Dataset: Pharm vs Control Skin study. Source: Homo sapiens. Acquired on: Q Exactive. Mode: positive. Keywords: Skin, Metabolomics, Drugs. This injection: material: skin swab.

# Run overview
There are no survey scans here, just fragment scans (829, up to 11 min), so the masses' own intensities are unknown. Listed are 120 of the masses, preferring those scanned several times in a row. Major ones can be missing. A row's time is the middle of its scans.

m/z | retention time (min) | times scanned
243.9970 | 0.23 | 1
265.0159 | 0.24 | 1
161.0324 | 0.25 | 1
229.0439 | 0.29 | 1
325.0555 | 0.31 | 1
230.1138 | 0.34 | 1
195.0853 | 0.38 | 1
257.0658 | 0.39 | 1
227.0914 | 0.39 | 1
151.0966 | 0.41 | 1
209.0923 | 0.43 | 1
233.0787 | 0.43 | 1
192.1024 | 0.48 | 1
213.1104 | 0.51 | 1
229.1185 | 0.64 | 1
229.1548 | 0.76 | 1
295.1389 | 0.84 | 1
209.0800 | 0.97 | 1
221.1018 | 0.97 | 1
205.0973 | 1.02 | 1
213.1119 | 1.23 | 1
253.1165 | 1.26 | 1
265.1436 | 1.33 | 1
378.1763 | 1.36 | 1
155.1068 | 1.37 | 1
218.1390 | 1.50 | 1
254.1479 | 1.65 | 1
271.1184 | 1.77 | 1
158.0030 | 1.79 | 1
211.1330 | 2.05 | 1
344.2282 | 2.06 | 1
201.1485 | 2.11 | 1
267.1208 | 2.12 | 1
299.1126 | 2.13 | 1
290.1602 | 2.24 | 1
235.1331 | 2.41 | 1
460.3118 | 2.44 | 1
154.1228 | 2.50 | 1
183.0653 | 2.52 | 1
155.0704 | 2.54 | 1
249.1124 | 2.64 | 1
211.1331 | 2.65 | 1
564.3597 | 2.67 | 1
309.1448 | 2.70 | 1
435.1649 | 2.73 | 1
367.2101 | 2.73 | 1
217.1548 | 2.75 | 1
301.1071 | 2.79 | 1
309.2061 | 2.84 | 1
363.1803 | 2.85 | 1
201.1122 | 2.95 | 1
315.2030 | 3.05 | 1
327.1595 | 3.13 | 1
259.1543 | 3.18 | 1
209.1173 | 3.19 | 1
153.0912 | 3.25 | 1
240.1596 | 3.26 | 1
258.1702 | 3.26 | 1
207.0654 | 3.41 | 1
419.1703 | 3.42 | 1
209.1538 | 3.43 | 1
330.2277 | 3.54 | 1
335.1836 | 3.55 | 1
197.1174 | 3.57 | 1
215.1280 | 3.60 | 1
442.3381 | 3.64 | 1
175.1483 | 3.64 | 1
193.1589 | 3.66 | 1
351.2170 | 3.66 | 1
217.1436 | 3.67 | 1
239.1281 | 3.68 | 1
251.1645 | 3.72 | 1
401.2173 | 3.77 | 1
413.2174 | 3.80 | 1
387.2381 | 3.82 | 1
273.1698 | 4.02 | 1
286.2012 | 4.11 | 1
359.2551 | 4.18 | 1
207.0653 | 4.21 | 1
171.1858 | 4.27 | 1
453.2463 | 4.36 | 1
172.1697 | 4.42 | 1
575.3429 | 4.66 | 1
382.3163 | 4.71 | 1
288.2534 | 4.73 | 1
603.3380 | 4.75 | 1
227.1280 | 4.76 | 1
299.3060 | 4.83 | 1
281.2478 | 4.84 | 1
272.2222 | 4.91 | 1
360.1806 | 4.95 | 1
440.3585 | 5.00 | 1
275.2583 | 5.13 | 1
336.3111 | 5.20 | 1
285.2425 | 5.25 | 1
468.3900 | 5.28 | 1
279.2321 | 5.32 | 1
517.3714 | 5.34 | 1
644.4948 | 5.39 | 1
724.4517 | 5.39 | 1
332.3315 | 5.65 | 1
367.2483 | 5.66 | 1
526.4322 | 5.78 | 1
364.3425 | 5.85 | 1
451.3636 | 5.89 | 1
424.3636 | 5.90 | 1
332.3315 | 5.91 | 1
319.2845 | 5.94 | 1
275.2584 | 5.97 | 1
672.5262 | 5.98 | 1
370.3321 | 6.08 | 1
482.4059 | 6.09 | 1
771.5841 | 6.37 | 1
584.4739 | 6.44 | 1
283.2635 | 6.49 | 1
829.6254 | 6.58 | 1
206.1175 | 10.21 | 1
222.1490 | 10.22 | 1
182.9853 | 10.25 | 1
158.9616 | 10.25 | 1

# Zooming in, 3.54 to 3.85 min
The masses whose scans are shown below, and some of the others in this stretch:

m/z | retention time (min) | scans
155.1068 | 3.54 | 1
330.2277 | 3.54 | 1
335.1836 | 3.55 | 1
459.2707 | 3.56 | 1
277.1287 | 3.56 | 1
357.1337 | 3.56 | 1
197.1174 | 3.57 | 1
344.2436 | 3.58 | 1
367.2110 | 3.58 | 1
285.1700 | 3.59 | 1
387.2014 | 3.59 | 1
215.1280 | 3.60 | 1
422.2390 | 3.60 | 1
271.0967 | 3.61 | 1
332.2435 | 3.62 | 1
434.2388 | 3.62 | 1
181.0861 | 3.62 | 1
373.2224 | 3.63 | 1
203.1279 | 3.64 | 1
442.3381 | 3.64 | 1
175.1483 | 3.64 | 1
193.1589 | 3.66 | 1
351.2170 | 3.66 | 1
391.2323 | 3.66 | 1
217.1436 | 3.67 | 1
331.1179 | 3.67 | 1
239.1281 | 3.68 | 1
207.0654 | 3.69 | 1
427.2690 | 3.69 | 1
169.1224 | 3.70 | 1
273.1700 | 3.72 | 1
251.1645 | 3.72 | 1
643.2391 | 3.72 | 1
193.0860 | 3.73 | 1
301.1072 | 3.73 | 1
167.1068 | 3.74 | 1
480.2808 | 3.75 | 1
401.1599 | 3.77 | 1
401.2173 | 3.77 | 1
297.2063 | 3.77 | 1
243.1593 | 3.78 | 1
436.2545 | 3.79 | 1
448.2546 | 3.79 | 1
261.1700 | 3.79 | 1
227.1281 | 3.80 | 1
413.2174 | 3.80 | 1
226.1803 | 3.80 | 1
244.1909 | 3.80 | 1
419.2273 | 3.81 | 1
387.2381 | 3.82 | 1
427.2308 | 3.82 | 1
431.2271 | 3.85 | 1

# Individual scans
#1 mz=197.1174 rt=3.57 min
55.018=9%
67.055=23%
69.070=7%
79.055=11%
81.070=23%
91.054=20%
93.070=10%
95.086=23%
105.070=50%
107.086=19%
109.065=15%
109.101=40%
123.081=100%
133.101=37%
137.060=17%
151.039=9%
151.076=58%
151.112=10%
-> Composition C11H17O3+; not identified further.
Peak assignments: 151.112: C10H15O+; 151.076: C9H11O2+; 137.060: C8H9O2+; 133.101: C10H13+; 123.081: C8H11O+; 109.101: C8H13+; 109.065: C7H9O+; 107.086: C8H11+; 105.070: C8H9+; 95.086: C7H11+; 93.070: C7H9+; 91.054: C7H7+; 81.070: C6H9+; 79.055: C6H7+; 69.070: C5H9+; 67.055: C5H7+; 55.018: C3H3O+

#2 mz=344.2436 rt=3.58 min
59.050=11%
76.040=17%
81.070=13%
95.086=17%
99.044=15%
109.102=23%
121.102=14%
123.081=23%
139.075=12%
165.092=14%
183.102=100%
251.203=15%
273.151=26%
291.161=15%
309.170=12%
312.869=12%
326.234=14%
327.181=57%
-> Composition C18H34NO5+; not identified further.
Peak assignments: 183.102: C10H15O3+; 165.092: C10H13O2+; 139.075: C8H11O2+; 123.081: C8H11O+; 121.102: C9H13+; 109.102: C8H13+; 99.044: C5H7O2+; 95.086: C7H11+; 81.070: C6H9+; 76.040: C2H6NO2+; 59.050: C3H7O+

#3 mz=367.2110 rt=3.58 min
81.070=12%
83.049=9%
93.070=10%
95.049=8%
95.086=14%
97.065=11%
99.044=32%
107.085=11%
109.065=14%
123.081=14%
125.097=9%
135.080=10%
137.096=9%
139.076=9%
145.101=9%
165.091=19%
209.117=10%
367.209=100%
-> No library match. Candidate ion formulas, none certain: C20H31O6+, score 0.52. Top candidate: [M+H]+ of C20H30O6. Under C20H31O6+: assigned product ions: 209.117 C12H17O3+, 165.091 C10H13O2+, 145.101 C11H13+, 139.076 C8H11O2+, 137.096 C9H13O+, 135.080 C9H11O+, 125.097 C8H13O+, 123.081 C8H11O+, 109.065 C7H9O+, 107.085 C8H11+, 99.044 C5H7O2+, 97.065 C6H9O+, 95.086 C7H11+, 95.049 C6H7O+, 93.070 C7H9+, 83.049 C5H7O+, 81.070 C6H9+.

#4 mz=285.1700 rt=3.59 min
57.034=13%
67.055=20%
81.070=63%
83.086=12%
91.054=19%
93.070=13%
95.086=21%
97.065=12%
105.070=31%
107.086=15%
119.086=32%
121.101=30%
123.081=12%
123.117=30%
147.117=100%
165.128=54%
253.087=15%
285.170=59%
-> Composition C15H25O5+; not identified further.
Peak assignments: 285.170: precursor; 165.128: C11H17O+; 147.117: C11H15+; 123.117: C9H15+; 123.081: C8H11O+; 121.101: C9H13+; 119.086: C9H11+; 107.086: C8H11+; 105.070: C8H9+; 97.065: C6H9O+; 95.086: C7H11+; 93.070: C7H9+; 91.054: C7H7+; 83.086: C6H11+; 81.070: C6H9+; 67.055: C5H7+; 57.034: C3H5O+

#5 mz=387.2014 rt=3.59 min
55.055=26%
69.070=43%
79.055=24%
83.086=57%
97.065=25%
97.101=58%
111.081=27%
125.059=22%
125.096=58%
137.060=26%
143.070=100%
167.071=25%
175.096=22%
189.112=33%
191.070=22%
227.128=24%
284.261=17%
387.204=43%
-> Composition C19H31O8+; not identified further.
Peak assignments: 387.204: precursor; 227.128: C12H19O4+; 191.070: C11H11O3+; 189.112: C9H17O4+; 175.096: C8H15O4+; 167.071: C9H11O3+; 143.070: C7H11O3+; 137.060: C8H9O2+; 125.096: C8H13O+; 125.059: C7H9O2+; 111.081: C7H11O+; 97.101: C7H13+; 97.065: C6H9O+; 83.086: C6H11+; 79.055: C6H7+; 69.070: C5H9+; 55.055: C4H7+

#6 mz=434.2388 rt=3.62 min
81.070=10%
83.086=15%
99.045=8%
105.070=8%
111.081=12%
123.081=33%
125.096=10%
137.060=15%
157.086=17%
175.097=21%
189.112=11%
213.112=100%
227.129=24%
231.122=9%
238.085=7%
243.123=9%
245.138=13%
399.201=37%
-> Likely formula C20H32O9 ([M+NH4]+, ion C20H36NO9+).
Peak assignments: 399.201: C20H31O8+; 245.138: C12H21O5+; 243.123: C12H19O5+; 227.129: C12H19O4+; 213.112: C11H17O4+; 189.112: C9H17O4+; 175.097: C8H15O4+; 157.086: C8H13O3+; 137.060: C8H9O2+; 125.096: C8H13O+; 123.081: C8H11O+; 111.081: C7H11O+; 105.070: C8H9+; 99.045: C5H7O2+; 83.086: C6H11+; 81.070: C6H9+

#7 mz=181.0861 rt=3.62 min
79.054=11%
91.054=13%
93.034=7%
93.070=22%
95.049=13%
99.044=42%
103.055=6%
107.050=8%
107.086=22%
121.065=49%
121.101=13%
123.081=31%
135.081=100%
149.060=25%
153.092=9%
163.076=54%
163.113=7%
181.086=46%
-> Composition C10H13O3+; not identified further.
Peak assignments: 181.086: precursor; 163.076: C10H11O2+; 153.092: C9H13O2+; 149.060: C9H9O2+; 135.081: C9H11O+; 123.081: C8H11O+; 121.065: C8H9O+; 107.086: C8H11+; 107.050: C7H7O+; 103.055: C8H7+; 99.044: C5H7O2+; 95.049: C6H7O+; 93.070: C7H9+; 93.034: C6H5O+; 91.054: C7H7+; 79.054: C6H7+

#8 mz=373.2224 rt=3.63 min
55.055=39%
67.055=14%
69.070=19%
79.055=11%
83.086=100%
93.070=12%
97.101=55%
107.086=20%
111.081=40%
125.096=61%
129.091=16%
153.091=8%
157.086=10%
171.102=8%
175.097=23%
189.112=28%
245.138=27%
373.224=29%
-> Best ion formula, uncertain: C19H33O7+.
Peak assignments: 373.224: precursor; 245.138: C12H21O5+; 189.112: C9H17O4+; 175.097: C8H15O4+; 171.102: C9H15O3+; 157.086: C8H13O3+; 153.091: C9H13O2+; 129.091: C7H13O2+; 125.096: C8H13O+; 111.081: C7H11O+; 107.086: C8H11+; 97.101: C7H13+; 93.070: C7H9+; 83.086: C6H11+; 79.055: C6H7+; 69.070: C5H9+; 67.055: C5H7+; 55.055: C4H7+

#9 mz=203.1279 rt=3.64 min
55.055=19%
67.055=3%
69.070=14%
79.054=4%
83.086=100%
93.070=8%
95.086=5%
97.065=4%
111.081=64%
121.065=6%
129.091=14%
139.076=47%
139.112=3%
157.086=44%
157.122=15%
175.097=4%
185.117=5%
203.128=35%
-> Composition C10H19O4+; not identified further.
Peak assignments: 203.128: precursor; 185.117: C10H17O3+; 175.097: C8H15O4+; 157.122: C9H17O2+; 157.086: C8H13O3+; 139.076: C8H11O2+; 129.091: C7H13O2+; 121.065: C8H9O+; 111.081: C7H11O+; 95.086: C7H11+; 93.070: C7H9+; 83.086: C6H11+; 79.054: C6H7+; 69.070: C5H9+; 55.055: C4H7+

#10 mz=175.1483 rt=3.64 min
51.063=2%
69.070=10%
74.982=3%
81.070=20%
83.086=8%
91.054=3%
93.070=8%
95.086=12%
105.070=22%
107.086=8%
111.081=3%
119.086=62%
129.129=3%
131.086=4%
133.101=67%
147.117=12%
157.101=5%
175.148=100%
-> Composition C13H19+; not identified further.
Peak assignments: 175.148: precursor; 147.117: C11H15+; 133.101: C10H13+; 131.086: C10H11+; 119.086: C9H11+; 107.086: C8H11+; 105.070: C8H9+; 95.086: C7H11+; 93.070: C7H9+; 91.054: C7H7+; 83.086: C6H11+; 81.070: C6H9+; 69.070: C5H9+

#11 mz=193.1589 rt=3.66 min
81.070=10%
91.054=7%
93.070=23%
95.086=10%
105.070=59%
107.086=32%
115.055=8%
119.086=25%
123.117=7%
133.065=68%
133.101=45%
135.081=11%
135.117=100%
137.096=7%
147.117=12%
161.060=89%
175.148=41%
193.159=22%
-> Composition C13H21O+; not identified further.
Peak assignments: 193.159: precursor; 175.148: C13H19+; 147.117: C11H15+; 137.096: C9H13O+; 135.117: C10H15+; 135.081: C9H11O+; 133.101: C10H13+; 123.117: C9H15+; 119.086: C9H11+; 107.086: C8H11+; 105.070: C8H9+; 95.086: C7H11+; 93.070: C7H9+; 91.054: C7H7+; 81.070: C6H9+

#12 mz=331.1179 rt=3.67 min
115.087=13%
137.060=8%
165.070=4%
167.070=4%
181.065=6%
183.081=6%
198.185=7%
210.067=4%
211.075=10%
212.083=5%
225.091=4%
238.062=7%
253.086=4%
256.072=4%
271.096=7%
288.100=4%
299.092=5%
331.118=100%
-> Likely formula C18H18O6 ([M+H]+, ion C18H19O6+).
Peak assignments: 331.118: precursor; 299.092: C17H15O5+; 288.100: C16H16O5+•; 271.096: C16H15O4+; 253.086: C16H13O3+; 238.062: C15H10O3+•; 225.091: C15H13O2+; 212.083: C14H12O2+•; 211.075: C14H11O2+; 210.067: C14H10O2+•; 183.081: C13H11O+; 181.065: C13H9O+; 167.070: C9H11O3+; 165.070: C13H9+; 137.060: C8H9O2+

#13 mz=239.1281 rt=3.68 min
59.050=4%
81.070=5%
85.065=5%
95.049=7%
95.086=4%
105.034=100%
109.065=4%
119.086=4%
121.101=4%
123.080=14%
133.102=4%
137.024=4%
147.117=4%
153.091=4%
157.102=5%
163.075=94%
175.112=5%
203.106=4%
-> Likely formula C13H18O4 ([M+H]+, ion C13H19O4+).
Peak assignments: 203.106: C13H15O2+; 175.112: C12H15O+; 163.075: C10H11O2+; 157.102: C12H13+; 153.091: C9H13O2+; 137.024: C7H5O3+; 123.080: C8H11O+; 121.101: C9H13+; 119.086: C9H11+; 105.034: C7H5O+; 95.049: C6H7O+; 85.065: C5H9O+; 81.070: C6H9+

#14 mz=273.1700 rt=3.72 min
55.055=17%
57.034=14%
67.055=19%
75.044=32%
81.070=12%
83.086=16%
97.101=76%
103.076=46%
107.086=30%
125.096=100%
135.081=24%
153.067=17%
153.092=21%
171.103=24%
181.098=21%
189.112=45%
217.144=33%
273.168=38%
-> Likely formula C14H24O5 ([M+H]+, ion C14H25O5+). This scan alone may not settle the call.
Peak assignments: 273.168: precursor; 217.144: C11H21O4+; 189.112: C9H17O4+; 171.103: C9H15O3+; 153.092: C9H13O2+; 135.081: C9H11O+; 125.096: C8H13O+; 107.086: C8H11+; 103.076: C5H11O2+; 97.101: C7H13+; 83.086: C6H11+; 81.070: C6H9+; 75.044: C3H7O2+; 67.055: C5H7+; 57.034: C3H5O+; 55.055: C4H7+

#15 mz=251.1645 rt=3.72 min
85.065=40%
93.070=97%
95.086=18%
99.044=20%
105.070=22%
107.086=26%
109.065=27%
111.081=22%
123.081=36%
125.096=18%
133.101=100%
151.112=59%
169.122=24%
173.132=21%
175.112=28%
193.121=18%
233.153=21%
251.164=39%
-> Composition C15H23O3+; not identified further.
Peak assignments: 251.164: precursor; 233.153: C15H21O2+; 175.112: C12H15O+; 173.132: C13H17+; 169.122: C10H17O2+; 151.112: C10H15O+; 133.101: C10H13+; 125.096: C8H13O+; 123.081: C8H11O+; 111.081: C7H11O+; 109.065: C7H9O+; 107.086: C8H11+; 105.070: C8H9+; 99.044: C5H7O2+; 95.086: C7H11+; 93.070: C7H9+; 85.065: C5H9O+

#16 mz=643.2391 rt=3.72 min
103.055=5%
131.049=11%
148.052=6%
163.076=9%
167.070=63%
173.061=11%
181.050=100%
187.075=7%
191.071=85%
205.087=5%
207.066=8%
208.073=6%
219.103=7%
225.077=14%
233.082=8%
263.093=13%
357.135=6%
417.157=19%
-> Tentative: HDPP-syringaresinol (C33H38O13, [M+H]+), COc1cc(C(=O)C(CO)Oc2c(OC)cc(C3OCC4C(c5cc(OC)c(O)c(OC)c5)OCC34)cc2OC)cc(OC)c1O, or a close isomer.
Peak assignments: 233.082: C13H13O4+; 219.103: C13H15O3+; 207.066: C11H11O4+; 191.071: C11H11O3+; 187.075: C12H11O2+; 181.050: C9H9O4+; 173.061: C11H9O2+; 167.070: C9H11O3+; 163.076: C10H11O2+; 131.049: C9H7O+; 103.055: C8H7+

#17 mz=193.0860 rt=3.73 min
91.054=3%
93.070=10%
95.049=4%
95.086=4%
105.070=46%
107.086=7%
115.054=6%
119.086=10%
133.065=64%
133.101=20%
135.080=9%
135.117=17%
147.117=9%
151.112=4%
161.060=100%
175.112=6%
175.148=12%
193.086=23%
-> Composition C11H13O3+; not identified further.
Peak assignments: 193.086: precursor; 161.060: C10H9O2+; 135.080: C9H11O+; 133.065: C9H9O+; 119.086: C9H11+; 115.054: C9H7+; 107.086: C8H11+; 105.070: C8H9+; 95.049: C6H7O+; 93.070: C7H9+

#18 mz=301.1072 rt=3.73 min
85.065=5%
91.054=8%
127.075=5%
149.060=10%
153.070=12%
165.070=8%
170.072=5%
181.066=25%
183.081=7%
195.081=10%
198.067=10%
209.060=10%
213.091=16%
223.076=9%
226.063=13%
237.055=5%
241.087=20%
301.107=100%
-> Likely formula C17H16O5 ([M+H]+, ion C17H17O5+).
Peak assignments: 301.107: precursor; 241.087: C15H13O3+; 237.055: C15H9O3+; 226.063: C14H10O3+•; 223.076: C15H11O2+; 213.091: C14H13O2+; 209.060: C14H9O2+; 198.067: C13H10O2+•; 195.081: C14H11O+; 183.081: C13H11O+; 181.066: C13H9O+; 170.072: C12H10O+•; 165.070: C13H9+; 153.070: C12H9+; 149.060: C9H9O2+; 127.075: C7H11O2+; 91.054: C7H7+; 85.065: C5H9O+
Ranked candidates for C17H16O5 [M+H]+: 0.08 COc1cc(C=Cc2cc(C=O)c(O)c(OC)c2)ccc1O; 0.04 COc1cc(C=Cc2cc(C=O)cc(OC)c2O)ccc1O (in silico); 0.88 other

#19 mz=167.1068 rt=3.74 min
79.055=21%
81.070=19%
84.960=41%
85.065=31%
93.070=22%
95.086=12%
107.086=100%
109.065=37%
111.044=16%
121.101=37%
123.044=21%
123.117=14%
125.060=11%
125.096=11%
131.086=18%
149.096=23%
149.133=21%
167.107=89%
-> Composition C10H15O2+; not identified further.
Peak assignments: 167.107: precursor; 149.096: C10H13O+; 131.086: C10H11+; 125.096: C8H13O+; 125.060: C7H9O2+; 123.117: C9H15+; 123.044: C7H7O2+; 121.101: C9H13+; 111.044: C6H7O2+; 109.065: C7H9O+; 107.086: C8H11+; 95.086: C7H11+; 93.070: C7H9+; 85.065: C5H9O+; 81.070: C6H9+; 79.055: C6H7+

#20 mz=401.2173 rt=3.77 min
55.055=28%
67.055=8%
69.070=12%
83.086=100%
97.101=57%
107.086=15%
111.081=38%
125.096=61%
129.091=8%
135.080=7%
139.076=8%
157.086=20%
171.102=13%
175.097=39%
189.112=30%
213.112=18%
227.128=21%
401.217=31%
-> Best ion formula, uncertain: C20H33O8+. Possibly formed in the source.
Peak assignments: 401.217: precursor; 227.128: C12H19O4+; 213.112: C11H17O4+; 189.112: C9H17O4+; 175.097: C8H15O4+; 171.102: C9H15O3+; 157.086: C8H13O3+; 139.076: C8H11O2+; 135.080: C9H11O+; 129.091: C7H13O2+; 125.096: C8H13O+; 111.081: C7H11O+; 107.086: C8H11+; 97.101: C7H13+; 83.086: C6H11+; 69.070: C5H9+; 67.055: C5H7+; 55.055: C4H7+

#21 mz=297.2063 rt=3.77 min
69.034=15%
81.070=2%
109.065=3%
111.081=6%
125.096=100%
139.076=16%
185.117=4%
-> Best ion formula, uncertain: C17H29O4+.
Peak assignments: 185.117: C10H17O3+; 139.076: C8H11O2+; 125.096: C8H13O+; 111.081: C7H11O+; 69.034: C4H5O+

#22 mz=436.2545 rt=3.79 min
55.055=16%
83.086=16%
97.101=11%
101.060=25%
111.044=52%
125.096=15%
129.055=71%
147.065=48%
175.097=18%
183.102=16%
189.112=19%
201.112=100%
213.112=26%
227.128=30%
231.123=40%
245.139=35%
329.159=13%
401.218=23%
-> [M+NH4]+ of C20H34O9; best candidate, uncertain: (AA-BD)2 linear, O=C(O)CCCCC(=O)OCCCCOC(=O)CCCCC(=O)OCCCCO.
Peak assignments: 401.218: C20H33O8+; 245.139: C12H21O5+; 231.123: C11H19O5+; 227.128: C12H19O4+; 213.112: C11H17O4+; 201.112: C10H17O4+; 189.112: C9H17O4+; 183.102: C10H15O3+; 175.097: C8H15O4+; 147.065: C6H11O4+; 129.055: C6H9O3+; 125.096: C8H13O+; 111.044: C6H7O2+; 101.060: C5H9O2+; 97.101: C7H13+; 83.086: C6H11+; 55.055: C4H7+
Ranked candidates for C20H34O9 [M+NH4]+: 0.60 (AA-BD)2 linear, O=C(O)CCCCC(=O)OCCCCOC(=O)CCCCC(=O)OCCCCO; 0.40 other

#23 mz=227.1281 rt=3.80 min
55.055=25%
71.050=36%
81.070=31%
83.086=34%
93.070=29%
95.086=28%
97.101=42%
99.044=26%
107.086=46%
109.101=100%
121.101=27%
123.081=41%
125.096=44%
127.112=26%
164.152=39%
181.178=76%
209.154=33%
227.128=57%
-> Composition C12H19O4+; not identified further. Possibly formed in the source.
Peak assignments: 227.128: precursor; 127.112: C8H15O+; 125.096: C8H13O+; 123.081: C8H11O+; 121.101: C9H13+; 109.101: C8H13+; 107.086: C8H11+; 99.044: C5H7O2+; 97.101: C7H13+; 95.086: C7H11+; 93.070: C7H9+; 83.086: C6H11+; 81.070: C6H9+; 71.050: C4H7O+; 55.055: C4H7+

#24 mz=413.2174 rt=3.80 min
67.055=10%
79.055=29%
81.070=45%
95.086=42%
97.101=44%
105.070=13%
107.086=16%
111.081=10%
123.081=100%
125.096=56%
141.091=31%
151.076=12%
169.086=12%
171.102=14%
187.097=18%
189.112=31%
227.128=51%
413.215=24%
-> Composition C21H33O8+; not identified further. This ion alone may not settle the call.
Peak assignments: 413.215: precursor; 227.128: C12H19O4+; 189.112: C9H17O4+; 187.097: C9H15O4+; 171.102: C9H15O3+; 169.086: C9H13O3+; 151.076: C9H11O2+; 141.091: C8H13O2+; 125.096: C8H13O+; 123.081: C8H11O+; 111.081: C7H11O+; 107.086: C8H11+; 105.070: C8H9+; 97.101: C7H13+; 95.086: C7H11+; 81.070: C6H9+; 79.055: C6H7+; 67.055: C5H7+

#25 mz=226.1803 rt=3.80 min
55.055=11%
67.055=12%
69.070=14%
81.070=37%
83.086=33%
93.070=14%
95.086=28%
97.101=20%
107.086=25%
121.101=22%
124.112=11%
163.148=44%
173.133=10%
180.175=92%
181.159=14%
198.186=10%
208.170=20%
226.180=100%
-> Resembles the [M+H-H2O]+ spectrum of FA 13:1;O2 (m/z 227.1642); the precursor differs by +HN -O. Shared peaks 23, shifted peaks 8. That gives C13H24NO2+. Most simply O replaced by NH (such as acid to amide), position undetermined. The link is tentative.
Peak assignments: 226.180: precursor; 181.159: C12H21O+; 180.175: C12H22N+; 163.148: C12H19+; 124.112: C8H14N+; 121.101: C9H13+; 107.086: C8H11+; 97.101: C7H13+; 95.086: C7H11+; 93.070: C7H9+; 83.086: C6H11+; 81.070: C6H9+; 69.070: C5H9+; 67.055: C5H7+; 55.055: C4H7+

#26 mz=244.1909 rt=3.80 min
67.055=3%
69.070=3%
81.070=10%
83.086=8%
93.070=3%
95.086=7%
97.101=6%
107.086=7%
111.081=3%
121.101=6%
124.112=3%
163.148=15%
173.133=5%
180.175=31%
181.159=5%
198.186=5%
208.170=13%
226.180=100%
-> Likely formula C13H25NO3 ([M+H]+, ion C13H26NO3+).
Peak assignments: 226.180: C13H24NO2+; 208.170: C13H22NO+; 198.186: C12H24NO+; 181.159: C12H21O+; 180.175: C12H22N+; 173.133: C13H17+; 163.148: C12H19+; 121.101: C9H13+; 107.086: C8H11+; 97.101: C7H13+; 95.086: C7H11+; 83.086: C6H11+; 81.070: C6H9+
Ranked candidates for C13H25NO3 [M+H]+: 0.21 13-amino-13-oxotridecanoic acid, NC(=O)CCCCCCCCCCCC(=O)O (in silico); 0.79 other

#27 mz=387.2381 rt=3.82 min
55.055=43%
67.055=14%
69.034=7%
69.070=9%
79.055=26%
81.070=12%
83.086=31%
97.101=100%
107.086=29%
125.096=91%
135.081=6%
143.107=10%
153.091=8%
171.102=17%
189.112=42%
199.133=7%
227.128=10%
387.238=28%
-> Composition C20H35O7+; not identified further.
Peak assignments: 387.238: precursor; 227.128: C12H19O4+; 199.133: C11H19O3+; 189.112: C9H17O4+; 171.102: C9H15O3+; 153.091: C9H13O2+; 143.107: C8H15O2+; 135.081: C9H11O+; 125.096: C8H13O+; 107.086: C8H11+; 97.101: C7H13+; 83.086: C6H11+; 81.070: C6H9+; 79.055: C6H7+; 69.070: C5H9+; 69.034: C4H5O+; 67.055: C5H7+; 55.055: C4H7+

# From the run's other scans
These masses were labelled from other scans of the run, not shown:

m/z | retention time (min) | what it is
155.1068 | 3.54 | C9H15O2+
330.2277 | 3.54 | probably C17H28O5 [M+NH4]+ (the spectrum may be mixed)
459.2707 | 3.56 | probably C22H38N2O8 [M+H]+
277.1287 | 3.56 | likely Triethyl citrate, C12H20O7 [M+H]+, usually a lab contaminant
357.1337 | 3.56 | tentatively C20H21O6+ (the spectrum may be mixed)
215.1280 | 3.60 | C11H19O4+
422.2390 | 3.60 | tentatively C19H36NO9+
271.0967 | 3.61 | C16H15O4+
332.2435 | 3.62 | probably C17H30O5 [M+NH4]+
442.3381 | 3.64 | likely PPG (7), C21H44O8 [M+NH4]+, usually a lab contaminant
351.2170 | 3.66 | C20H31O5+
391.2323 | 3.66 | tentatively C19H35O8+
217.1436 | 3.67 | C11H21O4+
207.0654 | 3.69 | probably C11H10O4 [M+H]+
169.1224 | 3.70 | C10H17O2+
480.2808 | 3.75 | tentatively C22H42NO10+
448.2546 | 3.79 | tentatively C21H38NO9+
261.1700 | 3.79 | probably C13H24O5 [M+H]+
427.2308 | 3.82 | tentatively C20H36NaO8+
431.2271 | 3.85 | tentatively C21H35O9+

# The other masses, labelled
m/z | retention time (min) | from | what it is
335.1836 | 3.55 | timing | probably [M+Na]+ of the molecule that gives 330.2277 (C17H28O5)
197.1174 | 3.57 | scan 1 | C11H17O3+
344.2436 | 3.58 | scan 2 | C18H34NO5+
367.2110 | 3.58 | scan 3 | unknown
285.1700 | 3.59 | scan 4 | C15H25O5+
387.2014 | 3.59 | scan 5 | C19H31O8+
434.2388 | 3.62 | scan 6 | probably C20H32O9 [M+NH4]+
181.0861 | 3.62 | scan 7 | C10H13O3+
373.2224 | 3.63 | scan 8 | tentatively C19H33O7+
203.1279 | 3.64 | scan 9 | C10H19O4+
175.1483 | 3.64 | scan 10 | C13H19+
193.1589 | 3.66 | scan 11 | C13H21O+
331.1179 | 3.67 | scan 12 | probably C18H18O6 [M+H]+
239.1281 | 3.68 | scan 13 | probably C13H18O4 [M+H]+
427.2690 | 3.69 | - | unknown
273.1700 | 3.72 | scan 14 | probably C14H24O5 [M+H]+
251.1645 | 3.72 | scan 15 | C15H23O3+
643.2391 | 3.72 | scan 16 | tentatively HDPP-syringaresinol or an isomer, C33H38O13 [M+H]+
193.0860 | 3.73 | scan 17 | C11H13O3+
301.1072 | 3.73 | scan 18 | probably C17H16O5 [M+H]+
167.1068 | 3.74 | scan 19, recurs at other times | C10H15O2+ (perhaps background, or a peak's tail)
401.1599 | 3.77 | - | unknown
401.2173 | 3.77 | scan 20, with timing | probably [M+H-H2O]+ of the molecule that gives 436.2545 (tentatively (AA-BD)2 linear), usually a lab contaminant
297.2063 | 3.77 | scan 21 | tentatively C17H29O4+
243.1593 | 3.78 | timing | probably [M+H-H2O]+ of the molecule that gives 261.1700 (C13H24O5)
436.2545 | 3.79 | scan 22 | tentatively (AA-BD)2 linear, C20H34O9 [M+NH4]+, usually a lab contaminant
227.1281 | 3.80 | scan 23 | C12H19O4+
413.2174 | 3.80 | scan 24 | probably C21H33O8+
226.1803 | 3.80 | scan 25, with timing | probably [M+H-H2O]+ of the molecule that gives 244.1909 (C13H25NO3)
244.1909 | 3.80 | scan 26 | probably C13H25NO3 [M+H]+
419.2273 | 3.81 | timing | probably [M+H]+ of the molecule that gives 436.2545 (tentatively (AA-BD)2 linear), usually a lab contaminant
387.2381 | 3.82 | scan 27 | C20H35O7+

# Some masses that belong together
- At 3.54 min, 2 masses probably come from one molecule, C17H28O5: 330.2277 [M+NH4]+ and 335.1836 [M+Na]+.
- At 3.79 min, 3 masses probably come from one molecule, tentatively (AA-BD)2 linear (C20H34O9), usually a lab contaminant: 436.2545 [M+NH4]+, 419.2273 [M+H]+ and 401.2173 [M+H-H2O]+.
- At 3.79 min, 2 masses probably come from one molecule, C13H24O5: 261.1700 [M+H]+ and 243.1593 [M+H-H2O]+.
- At 3.80 min, 2 masses probably come from one molecule, C13H25NO3: 244.1909 [M+H]+ and 226.1803 [M+H-H2O]+.